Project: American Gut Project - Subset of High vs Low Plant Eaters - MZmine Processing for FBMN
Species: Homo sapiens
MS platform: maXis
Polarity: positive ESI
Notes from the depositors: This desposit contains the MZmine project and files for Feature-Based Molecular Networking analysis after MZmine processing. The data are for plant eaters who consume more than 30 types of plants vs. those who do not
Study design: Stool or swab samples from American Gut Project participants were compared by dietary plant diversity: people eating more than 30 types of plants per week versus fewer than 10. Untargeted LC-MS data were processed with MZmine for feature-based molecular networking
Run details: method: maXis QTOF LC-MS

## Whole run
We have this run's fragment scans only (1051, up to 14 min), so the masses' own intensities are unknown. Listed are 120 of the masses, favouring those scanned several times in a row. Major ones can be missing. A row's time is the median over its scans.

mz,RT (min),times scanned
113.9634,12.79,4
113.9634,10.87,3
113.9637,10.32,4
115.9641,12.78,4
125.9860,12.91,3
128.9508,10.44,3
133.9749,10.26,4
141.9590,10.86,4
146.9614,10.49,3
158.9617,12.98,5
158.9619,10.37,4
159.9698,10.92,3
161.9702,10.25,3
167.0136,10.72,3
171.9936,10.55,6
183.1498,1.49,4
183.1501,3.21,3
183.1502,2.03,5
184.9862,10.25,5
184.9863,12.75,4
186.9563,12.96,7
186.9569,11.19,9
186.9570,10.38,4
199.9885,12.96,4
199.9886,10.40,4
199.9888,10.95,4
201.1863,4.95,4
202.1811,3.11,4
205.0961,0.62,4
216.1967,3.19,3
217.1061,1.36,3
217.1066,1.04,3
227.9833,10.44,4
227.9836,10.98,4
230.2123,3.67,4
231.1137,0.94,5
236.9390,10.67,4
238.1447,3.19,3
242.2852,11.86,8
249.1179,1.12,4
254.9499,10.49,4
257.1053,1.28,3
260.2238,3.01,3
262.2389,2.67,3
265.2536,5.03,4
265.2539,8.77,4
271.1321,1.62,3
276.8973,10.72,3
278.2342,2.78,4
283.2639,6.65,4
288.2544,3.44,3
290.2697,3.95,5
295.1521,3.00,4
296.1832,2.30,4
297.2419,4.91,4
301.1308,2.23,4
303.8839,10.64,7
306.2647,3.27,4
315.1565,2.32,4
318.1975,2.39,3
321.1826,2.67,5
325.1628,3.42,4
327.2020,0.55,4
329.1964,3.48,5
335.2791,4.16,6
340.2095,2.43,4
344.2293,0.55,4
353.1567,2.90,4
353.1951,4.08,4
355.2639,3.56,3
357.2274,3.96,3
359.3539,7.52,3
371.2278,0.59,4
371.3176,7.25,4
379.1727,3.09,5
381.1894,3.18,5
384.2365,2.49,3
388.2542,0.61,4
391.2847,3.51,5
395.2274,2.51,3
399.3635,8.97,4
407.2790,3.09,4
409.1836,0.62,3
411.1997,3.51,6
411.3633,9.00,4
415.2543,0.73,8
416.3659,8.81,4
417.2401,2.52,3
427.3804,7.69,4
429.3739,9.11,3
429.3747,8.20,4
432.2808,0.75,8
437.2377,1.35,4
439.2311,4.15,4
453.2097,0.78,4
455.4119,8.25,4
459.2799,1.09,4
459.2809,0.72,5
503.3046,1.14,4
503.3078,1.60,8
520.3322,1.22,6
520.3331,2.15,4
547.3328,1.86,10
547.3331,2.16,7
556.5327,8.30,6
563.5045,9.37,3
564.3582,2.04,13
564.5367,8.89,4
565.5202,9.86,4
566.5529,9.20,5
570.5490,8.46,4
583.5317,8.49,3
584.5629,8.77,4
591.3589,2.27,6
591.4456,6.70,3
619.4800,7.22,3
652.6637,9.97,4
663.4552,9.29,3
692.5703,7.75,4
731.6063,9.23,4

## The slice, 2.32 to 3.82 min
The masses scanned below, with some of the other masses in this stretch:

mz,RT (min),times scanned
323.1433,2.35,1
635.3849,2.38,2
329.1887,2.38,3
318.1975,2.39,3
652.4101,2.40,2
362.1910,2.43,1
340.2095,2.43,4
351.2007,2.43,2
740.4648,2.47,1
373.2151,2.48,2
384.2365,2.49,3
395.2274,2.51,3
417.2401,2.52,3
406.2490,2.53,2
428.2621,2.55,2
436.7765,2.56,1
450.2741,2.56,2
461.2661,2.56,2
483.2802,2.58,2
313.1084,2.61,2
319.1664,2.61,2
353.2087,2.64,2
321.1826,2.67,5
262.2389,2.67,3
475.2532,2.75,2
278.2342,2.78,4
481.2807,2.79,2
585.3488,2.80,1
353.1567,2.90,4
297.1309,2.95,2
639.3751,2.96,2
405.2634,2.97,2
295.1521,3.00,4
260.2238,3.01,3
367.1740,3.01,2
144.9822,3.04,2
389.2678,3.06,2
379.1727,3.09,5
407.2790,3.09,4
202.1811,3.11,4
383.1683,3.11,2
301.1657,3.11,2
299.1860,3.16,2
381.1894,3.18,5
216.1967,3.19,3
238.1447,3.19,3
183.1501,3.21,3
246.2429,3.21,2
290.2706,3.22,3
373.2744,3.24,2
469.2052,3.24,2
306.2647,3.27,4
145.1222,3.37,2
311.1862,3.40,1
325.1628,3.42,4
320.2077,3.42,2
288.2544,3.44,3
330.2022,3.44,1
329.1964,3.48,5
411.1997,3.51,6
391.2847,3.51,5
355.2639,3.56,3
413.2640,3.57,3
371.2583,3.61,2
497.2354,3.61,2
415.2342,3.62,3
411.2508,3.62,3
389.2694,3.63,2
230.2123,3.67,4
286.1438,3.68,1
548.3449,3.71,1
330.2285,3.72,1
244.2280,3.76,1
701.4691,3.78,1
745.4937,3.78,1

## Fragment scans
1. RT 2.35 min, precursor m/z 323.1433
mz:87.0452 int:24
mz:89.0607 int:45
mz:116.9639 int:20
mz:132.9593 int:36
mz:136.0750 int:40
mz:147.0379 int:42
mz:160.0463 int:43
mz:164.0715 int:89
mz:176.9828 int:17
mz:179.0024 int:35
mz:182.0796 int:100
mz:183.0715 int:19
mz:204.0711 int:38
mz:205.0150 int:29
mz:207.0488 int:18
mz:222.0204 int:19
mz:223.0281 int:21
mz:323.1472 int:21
Formula candidates: C16H23N2O3S+, score 0.14. Small ions: 89.0607 C4H9O2+, 87.0452 C4H7O2+.

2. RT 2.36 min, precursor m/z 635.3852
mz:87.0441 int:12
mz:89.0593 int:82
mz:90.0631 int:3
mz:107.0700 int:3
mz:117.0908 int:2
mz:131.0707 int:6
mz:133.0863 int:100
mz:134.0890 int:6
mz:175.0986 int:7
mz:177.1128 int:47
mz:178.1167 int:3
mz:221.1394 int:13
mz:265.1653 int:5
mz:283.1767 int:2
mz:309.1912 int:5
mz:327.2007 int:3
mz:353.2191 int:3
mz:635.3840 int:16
[M+H]+ of C28H58O15, probably HO-PEG14-OH, OCCOCCOCCOCCOCCOCCOCCOCCOCCOCCOCCOCCOCCOCCO. Class: Organooxygen compounds.
Possible structures for C28H58O15 [M+H]+ (probability):
  HO-PEG14-OH, OCCOCCOCCOCCOCCOCCOCCOCCOCCOCCOCCOCCOCCOCCO (81%)
  something else (19%)
Fragment ions:
  87.0441 C4H7O2+
  89.0593 C4H9O2+ (*CCOCCO)
  131.0707 C6H11O3+
  133.0863 C6H13O3+ (*CCOCCOCCO)
  177.1128 C8H17O4+ (*CCOCCOCCOCCO)
  221.1394 C10H21O5+ (*CCOCCOCCOCCOCCO)
  265.1653 C12H25O6+ (*CCOCCOCCOCCOCCOCCO)
  309.1912 C14H29O7+ (*CCOCCOCCOCCOCCOCCOCCO)
  635.3840 C28H59O15+ precursor

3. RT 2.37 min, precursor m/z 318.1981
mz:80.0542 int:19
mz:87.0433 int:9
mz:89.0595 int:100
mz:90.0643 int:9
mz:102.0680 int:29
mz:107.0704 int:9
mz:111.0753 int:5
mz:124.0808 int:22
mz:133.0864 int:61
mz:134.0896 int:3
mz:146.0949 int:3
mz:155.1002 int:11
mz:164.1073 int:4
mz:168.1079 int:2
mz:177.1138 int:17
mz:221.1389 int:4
Small ions: 107.0704 C4H11O3+, 89.0595 C4H9O2+, 87.0433 C4H7O2+.

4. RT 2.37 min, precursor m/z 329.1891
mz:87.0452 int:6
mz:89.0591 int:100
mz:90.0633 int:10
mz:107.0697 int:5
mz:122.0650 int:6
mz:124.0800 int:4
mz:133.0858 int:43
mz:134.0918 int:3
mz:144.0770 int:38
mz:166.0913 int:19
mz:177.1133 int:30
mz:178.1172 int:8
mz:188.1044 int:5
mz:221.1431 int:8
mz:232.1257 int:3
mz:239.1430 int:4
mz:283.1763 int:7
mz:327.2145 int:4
Small ions: 89.0591 C4H9O2+, 87.0452 C4H7O2+.

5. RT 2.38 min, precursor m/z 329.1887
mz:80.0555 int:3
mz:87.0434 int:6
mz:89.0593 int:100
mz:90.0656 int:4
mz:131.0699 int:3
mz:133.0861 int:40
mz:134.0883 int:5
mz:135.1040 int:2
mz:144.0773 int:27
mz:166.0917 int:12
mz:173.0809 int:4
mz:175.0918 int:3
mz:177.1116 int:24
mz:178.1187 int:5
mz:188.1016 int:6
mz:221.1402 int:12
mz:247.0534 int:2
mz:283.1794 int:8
Small ions: 89.0593 C4H9O2+, 87.0434 C4H7O2+.

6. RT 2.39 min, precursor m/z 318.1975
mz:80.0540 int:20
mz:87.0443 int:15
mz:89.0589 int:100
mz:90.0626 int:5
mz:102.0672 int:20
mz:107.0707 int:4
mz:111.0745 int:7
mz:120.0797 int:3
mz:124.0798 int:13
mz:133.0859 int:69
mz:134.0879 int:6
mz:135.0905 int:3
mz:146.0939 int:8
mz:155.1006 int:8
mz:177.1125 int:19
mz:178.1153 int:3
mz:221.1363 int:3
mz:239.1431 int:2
Small ions: 89.0589 C4H9O2+, 87.0443 C4H7O2+.

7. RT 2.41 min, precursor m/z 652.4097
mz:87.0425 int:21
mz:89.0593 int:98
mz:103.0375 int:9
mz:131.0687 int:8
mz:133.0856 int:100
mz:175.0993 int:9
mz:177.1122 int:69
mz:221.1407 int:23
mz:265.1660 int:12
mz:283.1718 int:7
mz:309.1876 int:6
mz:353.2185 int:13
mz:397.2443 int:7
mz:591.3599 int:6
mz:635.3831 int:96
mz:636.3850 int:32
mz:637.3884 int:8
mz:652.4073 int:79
Elutes with scan 2, and the two masses fit one molecule, C28H58O15, as [M+H]+ there and [M+NH4]+ here. That would make the ion C28H62NO15+.
Fragment ions:
  89.0593 C4H9O2+
  133.0856 C6H13O3+
  177.1122 C8H17O4+
  265.1660 C12H25O6+
  283.1718 C19H23O2+
  309.1876 C21H25O2+
  353.2185 C16H33O8+
  591.3599 C26H55O14+ loss of C2H7NO
  635.3831 C28H59O15+ loss of NH3
  652.4073 C28H62NO15+ precursor

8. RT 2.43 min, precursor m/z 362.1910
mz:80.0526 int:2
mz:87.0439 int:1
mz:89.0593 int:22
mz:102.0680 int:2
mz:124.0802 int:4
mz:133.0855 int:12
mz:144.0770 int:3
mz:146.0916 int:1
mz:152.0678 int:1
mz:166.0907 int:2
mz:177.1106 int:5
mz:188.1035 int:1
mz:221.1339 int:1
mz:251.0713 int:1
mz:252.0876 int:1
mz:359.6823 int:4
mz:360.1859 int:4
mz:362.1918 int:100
Small ions: 146.0916 C5H12N3O2+, 89.0593 C4H9O2+, 87.0439 C4H7O2+.

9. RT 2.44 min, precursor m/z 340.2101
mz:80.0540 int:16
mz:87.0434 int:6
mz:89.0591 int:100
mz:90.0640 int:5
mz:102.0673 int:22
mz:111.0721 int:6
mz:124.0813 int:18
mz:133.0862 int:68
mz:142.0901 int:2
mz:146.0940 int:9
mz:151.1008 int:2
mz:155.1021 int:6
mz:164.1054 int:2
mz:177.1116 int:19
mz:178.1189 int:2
Formula candidates: C18H30NO5+, score 0.09. Small ions: 89.0591 C4H9O2+, 87.0434 C4H7O2+.

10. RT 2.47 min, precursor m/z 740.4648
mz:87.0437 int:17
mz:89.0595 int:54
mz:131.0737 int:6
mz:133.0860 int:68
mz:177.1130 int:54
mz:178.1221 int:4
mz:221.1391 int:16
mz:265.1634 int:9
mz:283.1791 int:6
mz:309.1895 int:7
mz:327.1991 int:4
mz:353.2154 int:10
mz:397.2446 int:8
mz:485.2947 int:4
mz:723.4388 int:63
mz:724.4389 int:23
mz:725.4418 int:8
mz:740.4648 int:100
Ion formula C32H70NO17+; adduct and structure open. Class: Organooxygen compounds.
Fragment ions:
  87.0437 C4H7O2+
  89.0595 C4H9O2+
  133.0860 C6H13O3+
  177.1130 C8H17O4+
  178.1221 C11H16NO+
  221.1391 C10H21O5+
  265.1634 C12H25O6+
  309.1895 C14H29O7+
  353.2154 C16H33O8+
  397.2446 C18H37O9+
  723.4388 C32H67O17+ loss of NH3
  724.4389 C31H66NO17+ loss of CH4
  740.4648 C32H70NO17+ precursor

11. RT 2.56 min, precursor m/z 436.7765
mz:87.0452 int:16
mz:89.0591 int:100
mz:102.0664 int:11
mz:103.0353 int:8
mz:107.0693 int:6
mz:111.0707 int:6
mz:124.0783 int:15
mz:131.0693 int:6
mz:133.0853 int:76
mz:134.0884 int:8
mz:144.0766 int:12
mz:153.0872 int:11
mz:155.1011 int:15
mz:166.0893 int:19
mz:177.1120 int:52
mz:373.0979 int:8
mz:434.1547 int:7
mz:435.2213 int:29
Small ions: 107.0693 C4H11O3+, 89.0591 C4H9O2+, 87.0452 C4H7O2+.

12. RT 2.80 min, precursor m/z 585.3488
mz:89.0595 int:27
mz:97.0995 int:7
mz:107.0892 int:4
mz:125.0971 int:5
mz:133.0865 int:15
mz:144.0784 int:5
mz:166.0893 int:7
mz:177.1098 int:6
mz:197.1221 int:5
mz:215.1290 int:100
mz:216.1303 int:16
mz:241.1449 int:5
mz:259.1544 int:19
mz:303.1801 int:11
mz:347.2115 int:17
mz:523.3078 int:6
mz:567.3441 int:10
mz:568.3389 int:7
C27H53O13+; most likely C27H52O13 as [M+H]+. No structure assigned.
Possible structures for C27H52O13 [M+H]+ (probability):
  O=C(O)CCCCCCCC(=O)OCCOCCOCCOCCOCCOCCOCCOCCOCCO (in silico) (17%)
  O=C(CCCCCCCC(=O)OCCOCCOCCOCCOCCO)OCCOCCOCCOCCO (in silico) (4%)
  something else (79%)
Fragment ions:
  89.0595 C4H9O2+
  125.0971 C8H13O+
  133.0865 C6H13O3+
  215.1290 C11H19O4+
  241.1449 C13H21O4+
  259.1544 C13H23O5+
  303.1801 C15H27O6+
  523.3078 C25H47O11+ loss of C2H6O2

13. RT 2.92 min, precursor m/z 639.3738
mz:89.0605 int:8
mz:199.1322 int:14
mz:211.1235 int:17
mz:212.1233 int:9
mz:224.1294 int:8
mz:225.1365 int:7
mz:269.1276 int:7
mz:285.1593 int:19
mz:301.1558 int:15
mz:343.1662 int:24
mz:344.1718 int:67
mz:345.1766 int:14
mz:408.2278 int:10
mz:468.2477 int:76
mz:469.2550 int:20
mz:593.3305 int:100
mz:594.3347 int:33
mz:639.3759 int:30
Best ion formula, uncertain: C35H51N4O7+. A better scan would help confirm this.
Fragment ions:
  199.1322 C11H19O3+
  211.1235 C14H15N2+
  212.1233 C6H18N3O5+
  224.1294 C12H18NO3+
  269.1276 C16H17N2O2+
  285.1593 C17H21N2O2+
  301.1558 C17H21N2O3+
  343.1662 C19H23N2O4+
  344.1718 C16H26NO7+
  408.2278 C24H30N3O3+
  468.2477 C26H34N3O5+
  469.2550 C28H37O6+
  593.3305 C33H45N4O6+ loss of C2H6O
  639.3759 C35H51N4O7+ precursor

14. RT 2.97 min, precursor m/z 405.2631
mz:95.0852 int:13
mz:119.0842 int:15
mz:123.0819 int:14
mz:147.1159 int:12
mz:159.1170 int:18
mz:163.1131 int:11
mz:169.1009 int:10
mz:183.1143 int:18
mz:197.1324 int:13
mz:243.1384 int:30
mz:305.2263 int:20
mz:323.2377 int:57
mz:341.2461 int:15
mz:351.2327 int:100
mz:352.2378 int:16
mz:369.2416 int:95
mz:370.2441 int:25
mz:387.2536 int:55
Level 3: C24H36O5 | [M+H]+ | 3a-7,12-diketo-cholanic-acid or isomer | CC(CCC(=O)O)C1CCC2C3C(=O)CC4CC(O)CCC4(C)C3CC(=O)C12C. Belongs to Lipids and lipid-like molecules / Steroids and steroid derivatives.
Fragment ions:
  95.0852 C7H11+
  119.0842 C9H11+
  147.1159 C11H15+
  159.1170 C12H15+
  163.1131 C11H15O+
  169.1009 C13H13+
  197.1324 C15H17+
  243.1384 C16H19O2+
  305.2263 C23H29+
  323.2377 C23H31O+
  351.2327 C24H31O2+ loss of 3 H2O
  369.2416 C24H33O3+ loss of 2 H2O
  387.2536 C24H35O4+ loss of H2O

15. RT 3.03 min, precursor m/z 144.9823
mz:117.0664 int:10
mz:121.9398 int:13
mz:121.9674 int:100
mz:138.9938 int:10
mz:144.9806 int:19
Best ion formula, uncertain: C2H7ClO3P+. Much of the strong signal is not assigned to this ion.

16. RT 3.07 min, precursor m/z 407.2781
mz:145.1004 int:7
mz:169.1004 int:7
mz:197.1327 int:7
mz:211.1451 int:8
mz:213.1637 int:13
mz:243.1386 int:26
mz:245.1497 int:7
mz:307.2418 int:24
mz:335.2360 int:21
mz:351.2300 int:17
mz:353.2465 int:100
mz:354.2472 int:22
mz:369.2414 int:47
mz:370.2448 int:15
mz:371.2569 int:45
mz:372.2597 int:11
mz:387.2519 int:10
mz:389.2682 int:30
C24H38O5, [M+H]+: 3-alpha-7-beta-12-keto or an isomer (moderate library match). CC(CCC(=O)O)C1CCC2C3C(O)CC4CC(O)CCC4(C)C3CC(=O)C12C. Class: Steroids and steroid derivatives.
Fragment ions:
  145.1004 C11H13+
  169.1004 C13H13+
  197.1327 C15H17+
  213.1637 C16H21+
  307.2418 C23H31+
  335.2360 C24H31O+
  353.2465 C24H33O2+ loss of 3 H2O
  389.2682 C24H37O4+ loss of H2O

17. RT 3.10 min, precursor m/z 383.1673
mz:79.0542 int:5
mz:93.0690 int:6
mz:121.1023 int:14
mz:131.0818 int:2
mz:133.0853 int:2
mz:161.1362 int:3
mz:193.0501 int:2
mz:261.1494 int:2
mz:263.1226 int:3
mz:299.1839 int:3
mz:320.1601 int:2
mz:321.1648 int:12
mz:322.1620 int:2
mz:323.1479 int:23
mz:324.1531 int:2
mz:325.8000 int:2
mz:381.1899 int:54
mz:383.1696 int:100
C17H28NaO8+; most likely C17H28O8 as [M+Na]+. No structure assigned. Class: Carboxylic acids and derivatives.
Possible structures for C17H28O8 [M+Na]+ (probability):
  4,6,8-triacetyloxynonan-2-yl acetate, CC(=O)OC(C)CC(CC(CC(C)OC(C)=O)OC(C)=O)OC(C)=O (25%)
  [5-acetyloxy-3,3-bis(2-acetyloxyethyl)pentyl] acetate, CC(=O)OCCC(CCOC(C)=O)(CCOC(C)=O)CCOC(C)=O (23%)
  [(2R,3R,4R,5S)-3,4,5-triacetyloxynonan-2-yl] acetate, CCCCC(OC(C)=O)C(OC(C)=O)C(OC(C)=O)C(C)OC(C)=O (8%)
  something else (44%)
Fragment ions:
  79.0542 C6H7+
  121.1023 C9H13+
  261.1494 C16H21O3+
  321.1648 C16H26NaO5+ loss of CH2O3
  323.1479 C15H24NaO6+ loss of C2H4O2
  383.1696 C17H28NaO8+ precursor

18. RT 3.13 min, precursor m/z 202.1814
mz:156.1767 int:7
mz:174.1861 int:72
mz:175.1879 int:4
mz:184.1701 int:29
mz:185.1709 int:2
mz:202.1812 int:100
C11H24NO2+; most likely C11H23NO2 as [M+H]+. No structure assigned.
Possible structures for C11H23NO2 [M+H]+ (probability):
  CCCCCCCCN(C=O)CCO (in silico) (18%)
  something else (82%)
Fragment ions:
  174.1861 C10H24NO+ loss of CO
  184.1701 C11H22NO+ loss of H2O
  202.1812 C11H24NO2+ precursor

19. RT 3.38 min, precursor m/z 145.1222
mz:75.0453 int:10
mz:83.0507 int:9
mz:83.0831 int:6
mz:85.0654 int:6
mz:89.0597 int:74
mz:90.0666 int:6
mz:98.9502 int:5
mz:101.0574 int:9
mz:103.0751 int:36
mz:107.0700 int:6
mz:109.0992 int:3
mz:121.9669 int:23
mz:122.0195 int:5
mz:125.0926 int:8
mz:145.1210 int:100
C8H17O2+; most likely C8H16O2 as [M+H]+. No structure assigned. Class: Fatty Acyls.
Possible structures for C8H16O2 [M+H]+ (probability):
  octanoate, CCCCCCCC(=O)O (23%)
  6-Methylheptanoic acid, CC(C)CCCCC(=O)O (5%)
  Methyl heptanoate, CCCCCCC(=O)OC (4%)
  something else (68%)
Fragment ions:
  75.0453 C3H7O2+ loss of C5H10
  83.0507 C5H7O+
  85.0654 C5H9O+ loss of C3H8O
  103.0751 C5H11O2+ loss of C3H6
  145.1210 C8H17O2+ precursor

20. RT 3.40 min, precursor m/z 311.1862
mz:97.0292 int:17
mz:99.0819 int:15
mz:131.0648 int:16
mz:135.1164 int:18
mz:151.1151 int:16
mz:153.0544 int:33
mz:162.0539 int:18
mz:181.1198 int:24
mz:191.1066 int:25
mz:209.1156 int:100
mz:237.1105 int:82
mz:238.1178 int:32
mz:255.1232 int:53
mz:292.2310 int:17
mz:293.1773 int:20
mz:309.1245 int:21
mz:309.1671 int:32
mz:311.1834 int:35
Best ion formula, uncertain: C17H27O5+.
Fragment ions:
  97.0292 C5H5O2+
  99.0819 C6H11O+
  135.1164 C10H15+
  153.0544 C8H9O3+
  191.1066 C12H15O2+
  209.1156 C12H17O3+
  237.1105 C13H17O4+ loss of C4H10O
  255.1232 C13H19O5+ loss of C4H8
  293.1773 C17H25O4+ loss of H2O
  311.1834 C17H27O5+ precursor

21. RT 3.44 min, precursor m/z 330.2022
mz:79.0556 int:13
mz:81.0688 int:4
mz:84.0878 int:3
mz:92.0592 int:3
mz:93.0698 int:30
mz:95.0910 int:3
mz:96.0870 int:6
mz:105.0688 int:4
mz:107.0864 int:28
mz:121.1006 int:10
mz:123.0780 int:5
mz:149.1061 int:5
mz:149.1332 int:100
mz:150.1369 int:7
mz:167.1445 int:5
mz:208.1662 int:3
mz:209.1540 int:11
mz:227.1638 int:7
Best ion formula, uncertain: C17H29O6+. The selected precursor is its M+1 isotope peak.

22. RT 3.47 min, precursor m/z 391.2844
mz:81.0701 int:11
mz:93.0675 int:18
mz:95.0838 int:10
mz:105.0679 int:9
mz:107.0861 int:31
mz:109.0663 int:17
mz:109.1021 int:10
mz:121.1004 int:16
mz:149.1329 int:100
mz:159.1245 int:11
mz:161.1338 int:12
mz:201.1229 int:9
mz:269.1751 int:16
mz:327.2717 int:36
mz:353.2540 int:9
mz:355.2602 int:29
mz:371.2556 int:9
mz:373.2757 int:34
Ion formula C24H39O4+; adduct and structure open.
Fragment ions:
  81.0701 C6H9+
  107.0861 C8H11+
  109.0663 C7H9O+
  109.1021 C8H13+
  121.1004 C9H13+
  149.1329 C11H17+
  161.1338 C12H17+
  269.1751 C15H25O4+
  355.2602 C24H35O2+ loss of 2 H2O
  373.2757 C24H37O3+ loss of H2O

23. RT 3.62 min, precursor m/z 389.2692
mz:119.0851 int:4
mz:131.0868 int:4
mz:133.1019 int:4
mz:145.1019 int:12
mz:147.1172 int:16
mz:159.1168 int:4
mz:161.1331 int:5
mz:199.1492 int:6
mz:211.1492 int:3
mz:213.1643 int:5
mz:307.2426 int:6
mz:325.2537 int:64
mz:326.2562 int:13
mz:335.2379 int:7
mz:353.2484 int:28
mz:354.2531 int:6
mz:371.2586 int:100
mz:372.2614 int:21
Ion formula C24H37O4+; adduct and structure open. Class: Steroids and steroid derivatives.
Fragment ions:
  145.1019 C11H13+
  147.1172 C11H15+
  159.1168 C12H15+
  161.1331 C12H17+
  199.1492 C15H19+
  213.1643 C16H21+
  307.2426 C23H31+
  325.2537 C23H33O+ loss of CH2O2 + H2O
  335.2379 C24H31O+ loss of 3 H2O
  353.2484 C24H33O2+ loss of 2 H2O
  371.2586 C24H35O3+ loss of H2O

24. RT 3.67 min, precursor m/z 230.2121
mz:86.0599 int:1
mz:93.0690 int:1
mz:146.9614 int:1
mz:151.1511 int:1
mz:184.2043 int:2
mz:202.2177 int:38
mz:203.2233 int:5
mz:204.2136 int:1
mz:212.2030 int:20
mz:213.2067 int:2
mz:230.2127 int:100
C13H28NO2+; most likely C13H27NO2 as [M+H]+. No structure assigned.
Fragment ions:
  202.2177 C12H28NO+ loss of CO
  212.2030 C13H26NO+ loss of H2O
  230.2127 C13H28NO2+ precursor

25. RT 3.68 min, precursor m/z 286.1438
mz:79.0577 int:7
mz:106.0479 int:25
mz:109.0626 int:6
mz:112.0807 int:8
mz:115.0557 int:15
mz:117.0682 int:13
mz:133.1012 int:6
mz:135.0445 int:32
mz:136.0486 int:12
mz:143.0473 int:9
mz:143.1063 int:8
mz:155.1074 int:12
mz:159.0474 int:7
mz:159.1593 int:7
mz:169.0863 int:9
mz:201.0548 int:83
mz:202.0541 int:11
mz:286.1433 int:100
Ion formula C17H20NO3+; adduct and structure open. Class: Benzodioxoles.
Fragment ions:
  115.0557 C9H7+
  133.1012 C10H13+
  135.0445 C8H7O2+
  143.1063 C8H15O2+
  155.1074 C9H15O2+
  169.0863 C9H13O3+
  201.0548 C12H9O3+ loss of C5H11N
  286.1433 C17H20NO3+ precursor

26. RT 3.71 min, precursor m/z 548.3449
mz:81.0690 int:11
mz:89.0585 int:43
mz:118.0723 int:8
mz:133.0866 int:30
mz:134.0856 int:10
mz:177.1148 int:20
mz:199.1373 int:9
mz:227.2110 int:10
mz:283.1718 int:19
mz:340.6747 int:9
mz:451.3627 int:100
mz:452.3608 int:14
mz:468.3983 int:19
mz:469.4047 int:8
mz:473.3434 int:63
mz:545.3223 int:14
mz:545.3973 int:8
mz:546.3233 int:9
Small ions: 89.0585 C4H9O2+.

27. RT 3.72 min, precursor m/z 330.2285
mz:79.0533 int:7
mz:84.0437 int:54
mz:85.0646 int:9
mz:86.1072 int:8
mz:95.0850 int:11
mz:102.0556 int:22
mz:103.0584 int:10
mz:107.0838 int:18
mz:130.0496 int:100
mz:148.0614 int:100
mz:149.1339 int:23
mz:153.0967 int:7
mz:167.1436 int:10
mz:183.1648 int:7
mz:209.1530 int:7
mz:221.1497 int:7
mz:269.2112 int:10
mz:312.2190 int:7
Tentatively glutamate dodecanoic acid, CCCCCCCCCCCC(=O)NC(CCC(=O)O)C(=O)O or a related isomer (C17H31NO5, [M+H]+). Class: Carboxylic acids and derivatives.
Fragment ions:
  79.0533 C6H7+
  84.0437 C4H6NO+
  85.0646 C5H9O+
  95.0850 C7H11+
  102.0556 C4H8NO2+
  130.0496 C5H8NO3+
  148.0614 C5H10NO4+
  149.1339 C11H17+
  167.1436 C11H19O+
  209.1530 C13H21O2+
  269.2112 C16H29O3+ loss of CH3NO2
  312.2190 C17H30NO4+ loss of H2O

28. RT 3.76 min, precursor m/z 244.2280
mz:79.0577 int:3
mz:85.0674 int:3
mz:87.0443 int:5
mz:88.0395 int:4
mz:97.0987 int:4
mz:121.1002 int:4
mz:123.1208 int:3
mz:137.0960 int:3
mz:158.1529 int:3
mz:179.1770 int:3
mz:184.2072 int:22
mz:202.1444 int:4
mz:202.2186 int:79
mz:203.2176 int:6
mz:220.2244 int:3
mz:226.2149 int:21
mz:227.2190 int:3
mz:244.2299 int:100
C14H30NO2+; most likely C14H29NO2 as [M+H]+. No structure assigned. Class: Carboxylic acids and derivatives.
Possible structures for C14H29NO2 [M+H]+ (probability):
  CCCCCCCCCCN(CCO)C(C)=O (in silico) (21%)
  something else (79%)
Fragment ions:
  87.0443 C4H7O2+
  88.0395 C3H6NO2+
  121.1002 C9H13+
  184.2072 C12H26N+ loss of C2H4O2
  202.2186 C12H28NO+ loss of C2H2O
  226.2149 C14H28NO+ loss of H2O
  244.2299 C14H30NO2+ precursor

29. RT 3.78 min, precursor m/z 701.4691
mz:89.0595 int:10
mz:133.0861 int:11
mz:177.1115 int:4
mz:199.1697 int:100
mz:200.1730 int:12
Ion formula C34H69O14+; adduct and structure open. Class: Fatty Acyls.
Fragment ions:
  89.0595 C4H9O2+
  133.0861 C6H13O3+
  177.1115 C8H17O4+
  199.1697 C12H23O2+

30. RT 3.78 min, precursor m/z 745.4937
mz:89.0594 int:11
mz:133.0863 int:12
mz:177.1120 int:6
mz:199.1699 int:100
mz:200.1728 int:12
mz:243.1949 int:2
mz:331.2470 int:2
[M+H]+ of C36H72O15; best candidate, uncertain: CCCCCCCCCC(=O)OCCOCCOCCOCCOCCOCCOCCOCCOCCOCCOCCOCCOCCO. Class: Fatty Acyls.
Possible structures for C36H72O15 [M+H]+ (probability):
  CCCCCCCCCC(=O)OCCOCCOCCOCCOCCOCCOCCOCCOCCOCCOCCOCCOCCO (68%)
  something else (32%)
Fragment ions:
  89.0594 C4H9O2+
  133.0863 C6H13O3+
  177.1120 C8H17O4+
  199.1699 C12H23O2+

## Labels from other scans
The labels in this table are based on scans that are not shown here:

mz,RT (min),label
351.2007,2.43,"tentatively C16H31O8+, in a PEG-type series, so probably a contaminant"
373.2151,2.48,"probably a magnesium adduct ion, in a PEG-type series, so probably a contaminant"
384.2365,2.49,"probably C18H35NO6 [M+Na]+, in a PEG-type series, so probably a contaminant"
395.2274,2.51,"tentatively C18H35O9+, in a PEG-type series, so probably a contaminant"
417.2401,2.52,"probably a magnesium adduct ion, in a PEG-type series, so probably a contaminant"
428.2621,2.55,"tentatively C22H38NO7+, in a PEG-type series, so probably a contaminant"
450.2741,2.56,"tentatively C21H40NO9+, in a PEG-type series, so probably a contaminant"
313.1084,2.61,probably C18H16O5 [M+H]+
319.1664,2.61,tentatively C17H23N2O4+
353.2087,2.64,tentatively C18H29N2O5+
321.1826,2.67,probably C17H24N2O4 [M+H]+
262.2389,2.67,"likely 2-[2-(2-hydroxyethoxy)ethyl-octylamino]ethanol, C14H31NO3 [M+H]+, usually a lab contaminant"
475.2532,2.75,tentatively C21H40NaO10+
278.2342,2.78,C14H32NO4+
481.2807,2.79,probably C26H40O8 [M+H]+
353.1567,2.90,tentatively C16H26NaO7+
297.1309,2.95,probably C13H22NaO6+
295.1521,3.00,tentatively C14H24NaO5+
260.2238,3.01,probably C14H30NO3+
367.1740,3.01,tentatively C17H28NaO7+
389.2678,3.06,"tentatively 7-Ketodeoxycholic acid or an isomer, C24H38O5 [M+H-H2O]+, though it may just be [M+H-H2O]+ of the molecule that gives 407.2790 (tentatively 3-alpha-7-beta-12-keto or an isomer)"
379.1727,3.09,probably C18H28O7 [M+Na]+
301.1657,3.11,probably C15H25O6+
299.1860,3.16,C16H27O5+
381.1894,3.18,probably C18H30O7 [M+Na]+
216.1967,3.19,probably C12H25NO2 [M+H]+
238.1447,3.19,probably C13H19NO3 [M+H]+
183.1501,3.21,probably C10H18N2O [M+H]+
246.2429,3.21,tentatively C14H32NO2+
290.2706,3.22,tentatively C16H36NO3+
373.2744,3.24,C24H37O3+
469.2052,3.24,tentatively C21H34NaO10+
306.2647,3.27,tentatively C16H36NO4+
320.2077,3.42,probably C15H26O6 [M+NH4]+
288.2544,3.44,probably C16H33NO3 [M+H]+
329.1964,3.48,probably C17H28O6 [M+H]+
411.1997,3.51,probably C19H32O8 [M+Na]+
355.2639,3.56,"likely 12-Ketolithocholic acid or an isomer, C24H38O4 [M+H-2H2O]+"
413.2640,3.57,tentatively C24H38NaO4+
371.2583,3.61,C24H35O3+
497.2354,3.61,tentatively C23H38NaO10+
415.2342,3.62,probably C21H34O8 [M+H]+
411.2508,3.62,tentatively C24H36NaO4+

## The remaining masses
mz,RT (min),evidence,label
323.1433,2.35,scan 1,unlabelled
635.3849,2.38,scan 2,"likely HO-PEG14-OH, C28H58O15 [M+H]+, usually a lab contaminant"
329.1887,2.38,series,"likely an ethoxylated polymer, in a series with steps of C2H4O"
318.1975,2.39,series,"likely an ethoxylated polymer, in a series with steps of C2H4O"
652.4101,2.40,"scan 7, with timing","probably [M+NH4]+ of the molecule that gives 635.3849 (likely HO-PEG14-OH), usually a lab contaminant"
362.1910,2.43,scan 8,unlabelled
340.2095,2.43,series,"likely an ethoxylated polymer, in a series with steps of C2H4O"
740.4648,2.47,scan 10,C32H70NO17+
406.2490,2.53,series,"likely an ethoxylated polymer, in a series with steps of C2H4O"
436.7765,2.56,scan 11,unlabelled
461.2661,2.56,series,"likely an ethoxylated polymer, in a series with steps of C2H4O"
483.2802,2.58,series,"likely an ethoxylated polymer, in a series with steps of C2H4O"
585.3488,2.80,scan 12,probably C27H52O13 [M+H]+
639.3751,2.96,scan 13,tentatively C35H51N4O7+
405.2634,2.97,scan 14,"tentatively 3a-7,12-diketo-cholanic-acid or an isomer, C24H36O5 [M+H]+"
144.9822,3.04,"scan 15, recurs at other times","tentatively C2H7ClO3P+ (the spectrum may be mixed) (perhaps background, or a peak's tail)"
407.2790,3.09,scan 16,"tentatively 3-alpha-7-beta-12-keto or an isomer, C24H38O5 [M+H]+"
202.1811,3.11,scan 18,probably C11H23NO2 [M+H]+
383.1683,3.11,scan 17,probably C17H28O8 [M+Na]+
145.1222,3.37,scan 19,probably C8H16O2 [M+H]+
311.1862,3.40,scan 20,tentatively C17H27O5+
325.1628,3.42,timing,probably [M+Na]+ of the molecule that gives 320.2077 (C15H26O6)
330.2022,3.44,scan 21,perhaps an isotope peak of C17H29O6+
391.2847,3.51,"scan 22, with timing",probably [M+H]+ of the molecule that gives 355.2639 (likely 12-Ketolithocholic acid or an isomer)
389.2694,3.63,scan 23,C24H37O4+
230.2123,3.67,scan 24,probably C13H27NO2 [M+H]+
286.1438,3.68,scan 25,C17H20NO3+
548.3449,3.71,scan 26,unlabelled
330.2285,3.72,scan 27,"tentatively glutamate dodecanoic acid or an isomer, C17H31NO5 [M+H]+"
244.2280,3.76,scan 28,probably C14H29NO2 [M+H]+
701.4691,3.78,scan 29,C34H69O14+
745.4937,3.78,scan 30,"tentatively CCCCCCCCCC(=O)OCCOCCOCCOCCOCCOCCOCCOCCOCCOCCOCCOCCOCCO, C36H72O15 [M+H]+, usually a lab contaminant"

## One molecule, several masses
- At 2.38 min, 2 masses probably come from one molecule, likely HO-PEG14-OH (C28H58O15), usually a lab contaminant: 635.3849 [M+H]+ and 652.4101 [M+NH4]+.
- At 3.42 min, 2 masses probably come from one molecule, C15H26O6: 320.2077 [M+NH4]+ and 325.1628 [M+Na]+.
- At 3.56 min, 2 masses probably come from one molecule, likely 12-Ketolithocholic acid or an isomer (C24H38O4): 355.2639 [M+H-2H2O]+ and 391.2847 [M+H]+.